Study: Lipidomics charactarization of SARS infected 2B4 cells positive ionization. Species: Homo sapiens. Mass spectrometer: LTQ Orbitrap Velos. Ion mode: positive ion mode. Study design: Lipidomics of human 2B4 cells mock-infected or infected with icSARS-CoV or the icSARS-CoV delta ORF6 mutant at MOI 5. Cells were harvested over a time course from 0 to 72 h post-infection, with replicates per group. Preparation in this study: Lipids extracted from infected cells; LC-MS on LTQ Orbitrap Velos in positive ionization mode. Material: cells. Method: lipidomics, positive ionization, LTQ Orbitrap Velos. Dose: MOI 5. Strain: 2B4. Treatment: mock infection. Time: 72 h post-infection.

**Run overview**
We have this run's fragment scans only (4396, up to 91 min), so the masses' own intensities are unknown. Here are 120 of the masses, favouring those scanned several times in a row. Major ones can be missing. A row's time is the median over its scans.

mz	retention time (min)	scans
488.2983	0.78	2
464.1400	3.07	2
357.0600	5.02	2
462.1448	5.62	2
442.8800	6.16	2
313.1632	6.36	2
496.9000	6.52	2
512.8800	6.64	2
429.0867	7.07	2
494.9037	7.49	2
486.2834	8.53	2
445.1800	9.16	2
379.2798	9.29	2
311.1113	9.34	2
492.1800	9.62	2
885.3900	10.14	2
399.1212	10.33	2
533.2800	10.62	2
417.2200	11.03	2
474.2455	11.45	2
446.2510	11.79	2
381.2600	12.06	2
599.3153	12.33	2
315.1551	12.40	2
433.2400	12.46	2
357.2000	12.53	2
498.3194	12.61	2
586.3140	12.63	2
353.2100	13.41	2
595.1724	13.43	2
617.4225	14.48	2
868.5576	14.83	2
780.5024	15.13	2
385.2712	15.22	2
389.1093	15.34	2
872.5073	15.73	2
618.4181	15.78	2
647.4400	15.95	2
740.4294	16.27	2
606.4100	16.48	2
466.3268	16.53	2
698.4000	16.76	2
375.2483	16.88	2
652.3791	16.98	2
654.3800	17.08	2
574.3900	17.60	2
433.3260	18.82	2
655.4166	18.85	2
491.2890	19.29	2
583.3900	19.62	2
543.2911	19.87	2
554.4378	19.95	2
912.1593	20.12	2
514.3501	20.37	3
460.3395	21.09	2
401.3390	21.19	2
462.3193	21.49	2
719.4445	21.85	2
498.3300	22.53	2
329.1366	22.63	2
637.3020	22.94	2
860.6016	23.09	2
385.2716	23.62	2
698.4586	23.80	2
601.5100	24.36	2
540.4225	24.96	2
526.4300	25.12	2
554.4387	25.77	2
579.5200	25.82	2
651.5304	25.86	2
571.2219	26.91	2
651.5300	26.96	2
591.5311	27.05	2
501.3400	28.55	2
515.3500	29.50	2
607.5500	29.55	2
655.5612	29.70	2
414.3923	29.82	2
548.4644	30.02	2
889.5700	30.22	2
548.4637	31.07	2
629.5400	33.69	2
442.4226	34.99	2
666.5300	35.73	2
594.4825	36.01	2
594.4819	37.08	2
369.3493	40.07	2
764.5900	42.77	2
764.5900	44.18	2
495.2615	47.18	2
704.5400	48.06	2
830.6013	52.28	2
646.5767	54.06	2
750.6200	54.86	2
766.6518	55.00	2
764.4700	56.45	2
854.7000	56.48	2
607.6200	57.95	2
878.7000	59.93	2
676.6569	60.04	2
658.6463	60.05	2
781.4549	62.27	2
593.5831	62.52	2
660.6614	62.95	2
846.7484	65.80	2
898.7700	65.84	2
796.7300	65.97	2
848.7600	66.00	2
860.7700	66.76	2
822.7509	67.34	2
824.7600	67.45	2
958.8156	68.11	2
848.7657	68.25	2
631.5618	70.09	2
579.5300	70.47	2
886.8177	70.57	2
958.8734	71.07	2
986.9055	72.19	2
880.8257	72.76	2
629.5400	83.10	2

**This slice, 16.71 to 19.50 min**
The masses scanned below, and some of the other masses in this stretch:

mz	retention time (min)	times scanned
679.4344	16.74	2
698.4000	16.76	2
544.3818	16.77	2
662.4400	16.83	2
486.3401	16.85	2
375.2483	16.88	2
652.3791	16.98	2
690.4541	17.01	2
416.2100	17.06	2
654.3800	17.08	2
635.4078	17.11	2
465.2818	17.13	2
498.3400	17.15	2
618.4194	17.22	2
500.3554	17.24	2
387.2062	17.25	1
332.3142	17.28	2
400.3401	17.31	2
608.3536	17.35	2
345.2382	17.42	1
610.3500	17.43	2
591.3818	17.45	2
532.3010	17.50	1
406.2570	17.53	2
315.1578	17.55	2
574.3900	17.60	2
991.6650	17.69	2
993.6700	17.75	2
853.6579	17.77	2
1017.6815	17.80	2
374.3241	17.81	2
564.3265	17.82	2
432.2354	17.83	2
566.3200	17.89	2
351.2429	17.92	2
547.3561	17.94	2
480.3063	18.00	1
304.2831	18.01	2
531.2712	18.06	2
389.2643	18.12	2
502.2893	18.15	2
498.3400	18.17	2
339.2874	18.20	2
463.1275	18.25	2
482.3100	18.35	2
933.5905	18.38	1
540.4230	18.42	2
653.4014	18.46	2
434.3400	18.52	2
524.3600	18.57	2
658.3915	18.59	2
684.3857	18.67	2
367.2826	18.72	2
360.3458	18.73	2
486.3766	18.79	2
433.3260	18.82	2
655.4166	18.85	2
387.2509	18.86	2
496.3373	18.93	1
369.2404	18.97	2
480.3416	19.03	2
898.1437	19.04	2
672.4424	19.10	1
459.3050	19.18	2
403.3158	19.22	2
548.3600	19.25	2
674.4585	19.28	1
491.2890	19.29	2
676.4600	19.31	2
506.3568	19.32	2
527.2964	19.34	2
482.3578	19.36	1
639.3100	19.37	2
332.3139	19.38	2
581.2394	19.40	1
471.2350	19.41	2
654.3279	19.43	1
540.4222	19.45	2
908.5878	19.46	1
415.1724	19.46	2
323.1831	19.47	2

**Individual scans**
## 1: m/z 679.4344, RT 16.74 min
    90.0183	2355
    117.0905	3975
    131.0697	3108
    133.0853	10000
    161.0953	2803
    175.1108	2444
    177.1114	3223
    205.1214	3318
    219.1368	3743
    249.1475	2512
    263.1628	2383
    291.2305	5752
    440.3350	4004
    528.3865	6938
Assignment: By mass alone: 133.0853 C6H13O3+, 131.0697 C6H11O3+, 117.0905 C6H13O2+. Ranked ion formulas (unconfirmed): C33H63N2O12+, score 0.15. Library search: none.

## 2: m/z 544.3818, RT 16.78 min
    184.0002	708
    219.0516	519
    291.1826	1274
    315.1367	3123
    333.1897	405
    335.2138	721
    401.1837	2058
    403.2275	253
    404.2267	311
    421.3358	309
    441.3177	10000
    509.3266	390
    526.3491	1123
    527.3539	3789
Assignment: Tentative composition C29H54NO8+. A better scan would help confirm this.
Assigned peaks: 527.3539: C29H51O8+ loss of NH3 | 526.3491: C29H50O8+• | 441.3177: C25H45O6+ | 333.1897: C16H29O7+ | 291.1826: C17H25NO3+•
Structure candidates for C29H50O8 [M+NH4]+, most likely first: CCCCCCCCCc1ccc(OCCOCCOCCOCCOCCOCCC(=O)OC)cc1 0.24 | CCCCCCCCCc1ccc(OCCOCCOCCOCCOCCOCCCC(=O)O)cc1 0.03 | none of these 0.73

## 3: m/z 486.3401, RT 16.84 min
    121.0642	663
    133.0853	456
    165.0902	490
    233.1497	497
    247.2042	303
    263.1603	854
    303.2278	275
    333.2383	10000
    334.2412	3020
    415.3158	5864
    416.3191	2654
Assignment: Tentative composition C26H48NO7+. A better scan would help confirm this. Some main peaks are unassigned, so the spectrum may be mixed.

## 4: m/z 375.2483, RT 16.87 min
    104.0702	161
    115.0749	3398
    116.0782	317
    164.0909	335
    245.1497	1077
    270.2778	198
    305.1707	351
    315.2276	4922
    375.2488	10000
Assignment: Tentative composition C21H36NaO4+. This ion alone may not settle the call.
Assigned peaks: 375.2488: C21H36NaO4+ precursor | 315.2276: C19H32NaO2+ loss of C2H4O2 | 305.1707: C16H26NaO4+ loss of C5H10 | 245.1497: C14H22NaO2+ | 115.0749: C6H11O2+

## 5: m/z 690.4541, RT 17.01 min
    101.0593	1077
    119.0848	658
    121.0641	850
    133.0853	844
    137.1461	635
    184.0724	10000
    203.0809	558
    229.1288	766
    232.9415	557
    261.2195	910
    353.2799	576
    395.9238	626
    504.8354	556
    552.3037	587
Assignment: By mass alone: 133.0853 C6H13O3+, 121.0641 C8H9O+, 119.0848 C9H11+, 101.0593 C5H9O2+. Formula: undetermined. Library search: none.

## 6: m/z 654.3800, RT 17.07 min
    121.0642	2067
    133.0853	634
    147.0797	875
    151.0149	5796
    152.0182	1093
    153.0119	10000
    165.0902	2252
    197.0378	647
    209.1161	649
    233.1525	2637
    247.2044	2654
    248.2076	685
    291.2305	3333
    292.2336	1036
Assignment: By mass alone: 133.0853 C6H13O3+, 121.0642 C8H9O+. Formula: undetermined. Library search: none.

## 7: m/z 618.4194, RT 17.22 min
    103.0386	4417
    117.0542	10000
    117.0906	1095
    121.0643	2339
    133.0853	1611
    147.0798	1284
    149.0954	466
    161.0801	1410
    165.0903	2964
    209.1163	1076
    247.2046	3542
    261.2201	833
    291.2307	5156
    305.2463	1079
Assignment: [M+NH4]+ of C32H56O10; a weak lead is CCCCCCCCCc1ccc(OCCOCCOCCOCCOCCOCCOCCOCC(=O)OC)cc1 or something close to it.
Assigned peaks: 305.2463: C20H33O2+ | 291.2307: C19H31O2+ | 261.2201: C18H29O+ | 247.2046: C17H27O+ | 209.1163: C12H17O3+ | 165.0903: C10H13O2+ | 161.0801: C7H13O4+ | 149.0954: C10H13O+ | 147.0798: C10H11O+ | 133.0853: C6H13O3+ | 121.0643: C8H9O+ | 117.0906: C6H13O2+ | 117.0542: C5H9O3+ | 103.0386: C4H7O3+
Structure candidates for C32H56O10 [M+NH4]+, most likely first: CCCCCCCCCc1ccc(OCCOCCOCCOCCOCCOCCOCCOCC(=O)OC)cc1 0.35 | CCCCCCCCCc1ccc(OCCOCCOCCOCCOCCOCCOCCOCCC(=O)O)cc1 0.23 | none of these 0.42

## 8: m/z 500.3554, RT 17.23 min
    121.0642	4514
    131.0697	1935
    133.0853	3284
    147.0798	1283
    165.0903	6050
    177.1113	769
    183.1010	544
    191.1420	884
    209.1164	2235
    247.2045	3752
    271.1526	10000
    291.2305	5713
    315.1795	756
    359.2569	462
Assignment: [M+NH4]+ of C27H46O7; a weak lead is CCCCCCCCCc1ccc(OCCOCCOCCOCCOCCC(=O)OC)cc1 or something close to it.
Assigned peaks: 315.1795: C16H27O6+ | 291.2305: C19H31O2+ | 271.1526: C14H23O5+ | 247.2045: C17H27O+ | 209.1164: C12H17O3+ | 191.1420: C13H19O+ | 183.1010: C10H15O3+ | 165.0903: C10H13O2+ | 147.0798: C10H11O+ | 131.0697: C6H11O3+ | 121.0642: C8H9O+
Structure candidates for C27H46O7 [M+NH4]+, most likely first: CCCCCCCCCc1ccc(OCCOCCOCCOCCOCCC(=O)OC)cc1 0.41 | CCCCCCCCCc1ccc(OCCOCCOCCOCCOCCCC(=O)O)cc1 0.04 | none of these 0.55

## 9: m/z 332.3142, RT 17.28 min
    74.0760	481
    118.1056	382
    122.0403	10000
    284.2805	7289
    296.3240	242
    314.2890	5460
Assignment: Tentative composition C19H42NO3+. A better scan would help confirm this. Some main peaks are unassigned, so the spectrum may be mixed.

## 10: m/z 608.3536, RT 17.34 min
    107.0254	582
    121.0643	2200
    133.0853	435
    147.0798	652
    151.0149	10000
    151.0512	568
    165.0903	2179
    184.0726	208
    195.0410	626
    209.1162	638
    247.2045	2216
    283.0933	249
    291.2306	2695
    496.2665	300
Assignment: By mass alone: 121.0643 C8H9O+. Ranked ion formulas (unconfirmed): C29H55NO10P+, score 0.48. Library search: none.

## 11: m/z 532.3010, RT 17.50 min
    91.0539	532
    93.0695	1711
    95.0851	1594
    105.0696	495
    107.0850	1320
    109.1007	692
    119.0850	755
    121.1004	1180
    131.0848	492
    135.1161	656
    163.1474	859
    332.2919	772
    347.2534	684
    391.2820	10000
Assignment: Ion formula C26H47NO8P+; adduct and structure open. Likely class: Glycerophospholipids.
Assigned peaks: 391.2820: C24H39O4+ | 332.2919: C22H38NO+ | 163.1474: C12H19+ | 135.1161: C10H15+ | 131.0848: C10H11+ | 121.1004: C9H13+ | 119.0850: C9H11+ | 109.1007: C8H13+ | 107.0850: C8H11+ | 105.0696: C8H9+ | 95.0851: C7H11+ | 93.0695: C7H9+ | 91.0539: C7H7+

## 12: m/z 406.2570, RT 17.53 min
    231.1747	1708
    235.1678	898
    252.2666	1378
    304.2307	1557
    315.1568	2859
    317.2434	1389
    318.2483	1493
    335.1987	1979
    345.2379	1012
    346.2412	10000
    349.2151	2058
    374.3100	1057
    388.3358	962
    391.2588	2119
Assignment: Tentative composition C23H36NO5+. A better scan would help confirm this.

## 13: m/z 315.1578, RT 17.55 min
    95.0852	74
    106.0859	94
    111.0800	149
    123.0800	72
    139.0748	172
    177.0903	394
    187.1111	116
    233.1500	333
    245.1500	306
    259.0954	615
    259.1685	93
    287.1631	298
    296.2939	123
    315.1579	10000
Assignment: Tentative composition C19H23O4+. A better scan would help confirm this.
Assigned peaks: 315.1579: C19H23O4+ precursor | 287.1631: C18H23O3+ loss of CO | 259.1685: C17H23O2+ loss of C2O2 | 259.0954: C15H15O4+ loss of C4H8 | 187.1111: C13H15O+ | 177.0903: C11H13O2+ | 139.0748: C8H11O2+ | 123.0800: C8H11O+ | 111.0800: C7H11O+ | 95.0852: C7H11+

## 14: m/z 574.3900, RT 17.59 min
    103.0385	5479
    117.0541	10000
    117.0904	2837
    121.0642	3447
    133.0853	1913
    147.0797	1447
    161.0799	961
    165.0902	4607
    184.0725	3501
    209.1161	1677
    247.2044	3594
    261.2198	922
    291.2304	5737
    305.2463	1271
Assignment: By mass alone: 133.0853 C6H13O3+, 121.0642 C8H9O+, 117.0904 C6H13O2+, 117.0541 C5H9O3+, 103.0385 C4H7O3+. Ranked ion formulas (unconfirmed): C30H56NO9+, score 0.17. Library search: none.

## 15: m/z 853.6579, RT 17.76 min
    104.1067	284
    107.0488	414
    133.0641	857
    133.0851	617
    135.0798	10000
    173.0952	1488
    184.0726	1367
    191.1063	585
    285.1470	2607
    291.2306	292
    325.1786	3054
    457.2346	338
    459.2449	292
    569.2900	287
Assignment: By mass alone: 135.0798 C9H11O+, 133.0851 C6H13O3+. Formula: undetermined. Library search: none.

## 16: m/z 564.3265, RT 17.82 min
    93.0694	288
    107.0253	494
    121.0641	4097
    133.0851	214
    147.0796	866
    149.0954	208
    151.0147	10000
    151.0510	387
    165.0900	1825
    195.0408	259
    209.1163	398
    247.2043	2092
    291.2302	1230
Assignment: Tentative composition C25H52NNaO9P+. This ion alone may not settle the call.
Assigned peaks: 291.2302: C19H31O2+ | 247.2043: C17H27O+ | 165.0900: C10H13O2+ | 147.0796: C10H11O+ | 121.0641: C8H9O+

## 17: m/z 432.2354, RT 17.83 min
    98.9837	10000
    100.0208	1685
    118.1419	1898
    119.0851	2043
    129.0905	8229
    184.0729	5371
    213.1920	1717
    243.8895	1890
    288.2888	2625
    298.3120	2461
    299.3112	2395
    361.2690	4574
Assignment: By mass alone: 129.0905 C7H13O2+, 119.0851 C9H11+. Formula: undetermined. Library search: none.

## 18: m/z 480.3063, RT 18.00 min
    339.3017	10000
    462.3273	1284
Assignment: Ion formula C23H47NO7P+; adduct and structure open. A better scan would help confirm this.

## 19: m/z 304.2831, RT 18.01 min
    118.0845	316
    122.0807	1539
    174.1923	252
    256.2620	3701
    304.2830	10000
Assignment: Likely formula C17H37NO3 ([M+H]+, ion C17H38NO3+).
Assigned peaks: 304.2830: C17H38NO3+ precursor | 256.2620: C16H34NO+ loss of CH4O2 | 122.0807: C4H12NO3+
Structure candidates for C17H37NO3 [M+H]+, most likely first: [dodecyl-bis(2-hydroxyethyl)azaniumyl]methanolate, CCCCCCCCCCCC[N+](C[O-])(CCO)CCO 0.11 | N,N-bis(2-hydroxyethyl)tridecan-1-amine oxide, CCCCCCCCCCCCC[N+]([O-])(CCO)CCO 0.05 | none of these 0.84

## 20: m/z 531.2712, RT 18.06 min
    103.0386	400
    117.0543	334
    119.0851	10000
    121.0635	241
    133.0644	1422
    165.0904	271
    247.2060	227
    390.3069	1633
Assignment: Tentative composition C33H39O6+.
Assigned peaks: 133.0644: C9H9O+ | 119.0851: C9H11+

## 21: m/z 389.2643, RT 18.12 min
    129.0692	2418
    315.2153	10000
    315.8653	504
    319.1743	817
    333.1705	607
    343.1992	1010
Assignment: By mass alone: 129.0692 C10H9+. Formula: undetermined. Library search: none.

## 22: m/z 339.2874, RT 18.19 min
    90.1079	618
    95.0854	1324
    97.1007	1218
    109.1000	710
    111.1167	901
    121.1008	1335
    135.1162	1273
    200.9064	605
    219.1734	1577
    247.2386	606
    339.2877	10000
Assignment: Ion formula C21H39O3+; adduct and structure open.
Assigned peaks: 339.2877: C21H39O3+ precursor | 135.1162: C10H15+ | 121.1008: C9H13+ | 111.1167: C8H15+ | 109.1000: C8H13+ | 97.1007: C7H13+ | 95.0854: C7H11+

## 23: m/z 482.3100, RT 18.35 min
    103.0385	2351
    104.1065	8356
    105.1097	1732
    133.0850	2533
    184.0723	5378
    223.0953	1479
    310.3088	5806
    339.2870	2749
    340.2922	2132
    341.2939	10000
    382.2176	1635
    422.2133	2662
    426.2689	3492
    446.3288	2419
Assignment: By mass alone: 104.1065 C5H14NO+, 103.0385 C4H7O3+. Formula: undetermined. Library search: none.

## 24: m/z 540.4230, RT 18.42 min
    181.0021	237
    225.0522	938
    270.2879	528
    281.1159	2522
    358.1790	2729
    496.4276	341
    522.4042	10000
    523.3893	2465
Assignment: Tentative composition C31H58NO6+. A better scan would help confirm this.

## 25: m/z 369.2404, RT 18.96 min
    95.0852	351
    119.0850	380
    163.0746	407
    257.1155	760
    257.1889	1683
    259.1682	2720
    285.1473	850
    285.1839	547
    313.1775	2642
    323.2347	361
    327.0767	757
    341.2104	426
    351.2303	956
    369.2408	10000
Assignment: Ion formula C24H33O3+; adduct and structure open.
Assigned peaks: 369.2408: C24H33O3+ precursor | 351.2303: C24H31O2+ loss of H2O | 341.2104: C22H29O3+ loss of C2H4 | 323.2347: C23H31O+ loss of CH2O2 | 313.1775: C20H25O3+ loss of C4H8 | 285.1839: C19H25O2+ loss of C5H8O | 285.1473: C18H21O3+ loss of C6H12 | 259.1682: C17H23O2+ | 257.1889: C18H25O+ | 257.1155: C16H17O3+ | 163.0746: C10H11O2+ | 119.0850: C9H11+ | 95.0852: C7H11+

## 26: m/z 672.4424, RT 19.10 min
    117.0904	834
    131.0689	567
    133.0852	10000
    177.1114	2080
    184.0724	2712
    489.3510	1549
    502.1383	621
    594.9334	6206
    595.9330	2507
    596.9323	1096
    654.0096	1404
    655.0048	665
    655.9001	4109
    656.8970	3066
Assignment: By mass alone: 133.0852 C6H13O3+, 117.0904 C6H13O2+. Formula: undetermined. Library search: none.

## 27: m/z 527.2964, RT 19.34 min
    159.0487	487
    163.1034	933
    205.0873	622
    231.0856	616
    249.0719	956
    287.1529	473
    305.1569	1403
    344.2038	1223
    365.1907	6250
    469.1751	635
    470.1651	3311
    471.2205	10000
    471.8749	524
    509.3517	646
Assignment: Tentative composition C31H43O7+. A better scan would help confirm this. Some main peaks are unassigned, so the spectrum may be mixed.

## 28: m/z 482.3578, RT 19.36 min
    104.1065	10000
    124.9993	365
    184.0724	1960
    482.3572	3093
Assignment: [M+H]+ of LPC O-16:0, C24H52NO6P; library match, given at the level the spectrum supports. Could also be PC O-16:0.
Assigned peaks: 482.3572: C24H53NO6P+ precursor | 184.0724: C5H15NO4P+ | 124.9993: C2H6O4P+ | 104.1065: C5H14NO+

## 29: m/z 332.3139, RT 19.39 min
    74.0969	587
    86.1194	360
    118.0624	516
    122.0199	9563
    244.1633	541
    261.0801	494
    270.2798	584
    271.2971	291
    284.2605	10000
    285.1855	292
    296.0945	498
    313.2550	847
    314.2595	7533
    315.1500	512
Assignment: Tentative composition C19H42NO3+. A better scan would help confirm this.

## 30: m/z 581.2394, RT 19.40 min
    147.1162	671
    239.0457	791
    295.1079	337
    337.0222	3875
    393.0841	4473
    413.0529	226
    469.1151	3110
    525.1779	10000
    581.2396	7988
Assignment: Mass differences fit C4H8 to 525.1779. By mass alone: 147.1162 C11H15+. Ranked ion formulas (unconfirmed): C29H43O8P2+, score 0.24. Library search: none.

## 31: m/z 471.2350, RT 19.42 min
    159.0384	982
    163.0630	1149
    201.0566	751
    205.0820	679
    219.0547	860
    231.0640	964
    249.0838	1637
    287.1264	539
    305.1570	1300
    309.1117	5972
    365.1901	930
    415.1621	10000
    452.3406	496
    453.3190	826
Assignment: Ion formula C27H35O7+; adduct and structure open. A better scan would help confirm this. Some main peaks are unassigned, so the spectrum may be mixed.

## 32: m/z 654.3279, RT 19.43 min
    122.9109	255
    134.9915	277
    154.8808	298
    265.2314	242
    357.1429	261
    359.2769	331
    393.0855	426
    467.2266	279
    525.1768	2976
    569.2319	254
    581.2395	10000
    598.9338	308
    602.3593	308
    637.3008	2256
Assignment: Tentative composition C33H54NO8P2+.
Assigned peaks: 637.3008: C33H51O8P2+ loss of NH3 | 581.2395: C29H43O8P2+ loss of C4H11N | 525.1768: C25H35O8P2+ | 393.0855: C15H23O8P2+
Structure candidates for C33H50O8P2 [M+NH4]+, most likely first: CC(C)(C)c1ccc(OP2(=O)OCC3(CO2)COP(=O)(Oc2ccc(C(C)(C)C)cc2C(C)(C)C)OC3)c(C(C)(C)C)c1 0.33 | none of these 0.67

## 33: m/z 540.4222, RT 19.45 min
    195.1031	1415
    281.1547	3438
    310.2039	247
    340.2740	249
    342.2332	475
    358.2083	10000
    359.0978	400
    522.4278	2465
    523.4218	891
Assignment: Tentative composition C31H58NO6+. A better scan would help confirm this. Some main peaks are unassigned, so the spectrum may be mixed.

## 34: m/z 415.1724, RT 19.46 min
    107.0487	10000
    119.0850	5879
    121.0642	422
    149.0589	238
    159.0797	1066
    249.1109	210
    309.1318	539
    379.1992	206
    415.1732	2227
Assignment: Ion formula C23H27O7+; adduct and structure open. A better scan would help confirm this.
Assigned peaks: 415.1732: C23H27O7+ precursor | 309.1318: C16H21O6+ | 159.0797: C11H11O+ | 121.0642: C8H9O+ | 119.0850: C9H11+ | 107.0487: C7H7O+

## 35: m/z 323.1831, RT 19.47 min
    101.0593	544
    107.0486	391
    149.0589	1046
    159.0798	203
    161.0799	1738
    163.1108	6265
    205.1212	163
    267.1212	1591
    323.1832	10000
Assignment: Tentative composition C18H27O5+.
Assigned peaks: 323.1832: C18H27O5+ precursor | 267.1212: C14H19O5+ loss of C4H8 | 163.1108: C11H15O+ | 161.0799: C7H13O4+ | 149.0589: C9H9O2+ | 107.0486: C7H7O+ | 101.0593: C5H9O2+
Structure candidates for C18H26O5 [M+H]+, most likely first: CC(C)(C)c1cc(CCC(=O)OCC2(CO)COC2)ccc1O (in silico) 0.14 | none of these 0.86

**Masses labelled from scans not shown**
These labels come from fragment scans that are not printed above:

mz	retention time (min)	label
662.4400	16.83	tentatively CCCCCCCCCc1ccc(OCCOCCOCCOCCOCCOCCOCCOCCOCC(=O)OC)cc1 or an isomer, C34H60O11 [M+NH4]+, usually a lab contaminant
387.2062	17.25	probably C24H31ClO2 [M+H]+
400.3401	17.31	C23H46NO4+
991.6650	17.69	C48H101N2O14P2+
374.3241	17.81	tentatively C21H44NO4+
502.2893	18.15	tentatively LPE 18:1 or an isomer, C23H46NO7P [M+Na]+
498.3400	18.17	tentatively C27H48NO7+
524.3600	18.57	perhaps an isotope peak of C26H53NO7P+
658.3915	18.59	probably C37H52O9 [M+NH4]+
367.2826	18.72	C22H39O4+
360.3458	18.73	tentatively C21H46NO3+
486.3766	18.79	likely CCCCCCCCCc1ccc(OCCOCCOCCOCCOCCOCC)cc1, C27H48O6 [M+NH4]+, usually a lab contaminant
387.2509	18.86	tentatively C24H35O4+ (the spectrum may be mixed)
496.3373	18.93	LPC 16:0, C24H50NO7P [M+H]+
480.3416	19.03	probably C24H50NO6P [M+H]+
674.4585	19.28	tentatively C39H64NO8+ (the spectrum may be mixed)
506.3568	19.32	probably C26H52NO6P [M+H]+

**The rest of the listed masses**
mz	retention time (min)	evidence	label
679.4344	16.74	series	probably an ethoxylated polymer, one of a series 44.026 Da apart in neutral mass
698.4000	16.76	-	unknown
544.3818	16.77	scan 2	tentatively C29H54NO8+
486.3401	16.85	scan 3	tentatively C26H48NO7+ (the spectrum may be mixed)
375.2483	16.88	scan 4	tentatively C21H36NaO4+
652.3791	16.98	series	probably an ethoxylated polymer, one of a series 44.026 Da apart in neutral mass
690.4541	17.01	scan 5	unknown
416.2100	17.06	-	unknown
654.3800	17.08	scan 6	unknown
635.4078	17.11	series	probably an ethoxylated polymer, one of a series 44.026 Da apart in neutral mass
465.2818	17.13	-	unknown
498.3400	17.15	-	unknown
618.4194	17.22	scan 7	tentatively CCCCCCCCCc1ccc(OCCOCCOCCOCCOCCOCCOCCOCC(=O)OC)cc1 or an isomer, C32H56O10 [M+NH4]+, usually a lab contaminant
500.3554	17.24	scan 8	tentatively CCCCCCCCCc1ccc(OCCOCCOCCOCCOCCC(=O)OC)cc1 or an isomer, C27H46O7 [M+NH4]+, usually a lab contaminant
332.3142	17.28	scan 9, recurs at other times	tentatively C19H42NO3+ (the spectrum may be mixed) (perhaps background, or a peak's tail)
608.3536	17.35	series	probably an ethoxylated polymer, one of a series 44.026 Da apart in neutral mass
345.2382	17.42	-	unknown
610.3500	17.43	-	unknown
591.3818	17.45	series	probably an ethoxylated polymer, one of a series 44.026 Da apart in neutral mass
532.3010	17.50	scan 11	C26H47NO8P+
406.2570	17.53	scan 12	tentatively C23H36NO5+
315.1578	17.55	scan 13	tentatively C19H23O4+
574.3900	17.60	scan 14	unknown
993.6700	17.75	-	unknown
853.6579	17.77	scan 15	unknown
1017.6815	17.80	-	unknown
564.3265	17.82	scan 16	tentatively C25H52NNaO9P+, in a PEG-type series, so probably a contaminant
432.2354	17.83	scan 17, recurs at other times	unknown (perhaps background, or a peak's tail)
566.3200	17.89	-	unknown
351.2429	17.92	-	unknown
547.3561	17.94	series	probably an ethoxylated polymer, one of a series 44.026 Da apart in neutral mass
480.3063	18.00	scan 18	probably C23H47NO7P+
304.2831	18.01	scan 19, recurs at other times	probably C17H37NO3 [M+H]+ (perhaps background, or a peak's tail)
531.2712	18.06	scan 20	tentatively C33H39O6+
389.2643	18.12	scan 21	unknown
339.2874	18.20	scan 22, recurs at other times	C21H39O3+ (perhaps background, or a peak's tail)
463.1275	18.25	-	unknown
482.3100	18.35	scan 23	unknown
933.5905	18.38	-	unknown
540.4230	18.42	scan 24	tentatively C31H58NO6+
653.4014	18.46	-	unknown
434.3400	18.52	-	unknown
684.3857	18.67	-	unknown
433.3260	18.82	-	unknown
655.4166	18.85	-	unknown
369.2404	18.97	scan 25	C24H33O3+
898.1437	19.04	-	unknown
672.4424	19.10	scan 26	unknown
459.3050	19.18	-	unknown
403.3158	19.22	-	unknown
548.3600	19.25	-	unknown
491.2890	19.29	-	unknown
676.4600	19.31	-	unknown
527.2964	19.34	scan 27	tentatively C31H43O7+ (the spectrum may be mixed)
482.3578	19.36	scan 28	putatively LPC O-16:0 or an isomer, C24H52NO6P [M+H]+
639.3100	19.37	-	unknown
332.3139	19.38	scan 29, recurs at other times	tentatively C19H42NO3+ (perhaps background, or a peak's tail)
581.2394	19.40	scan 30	unknown
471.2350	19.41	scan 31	probably C27H35O7+ (the spectrum may be mixed)
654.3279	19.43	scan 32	tentatively C33H54NO8P2+
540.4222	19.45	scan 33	tentatively C31H58NO6+ (the spectrum may be mixed)
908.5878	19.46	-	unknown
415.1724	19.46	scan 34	probably C23H27O7+
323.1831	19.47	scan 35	tentatively C18H27O5+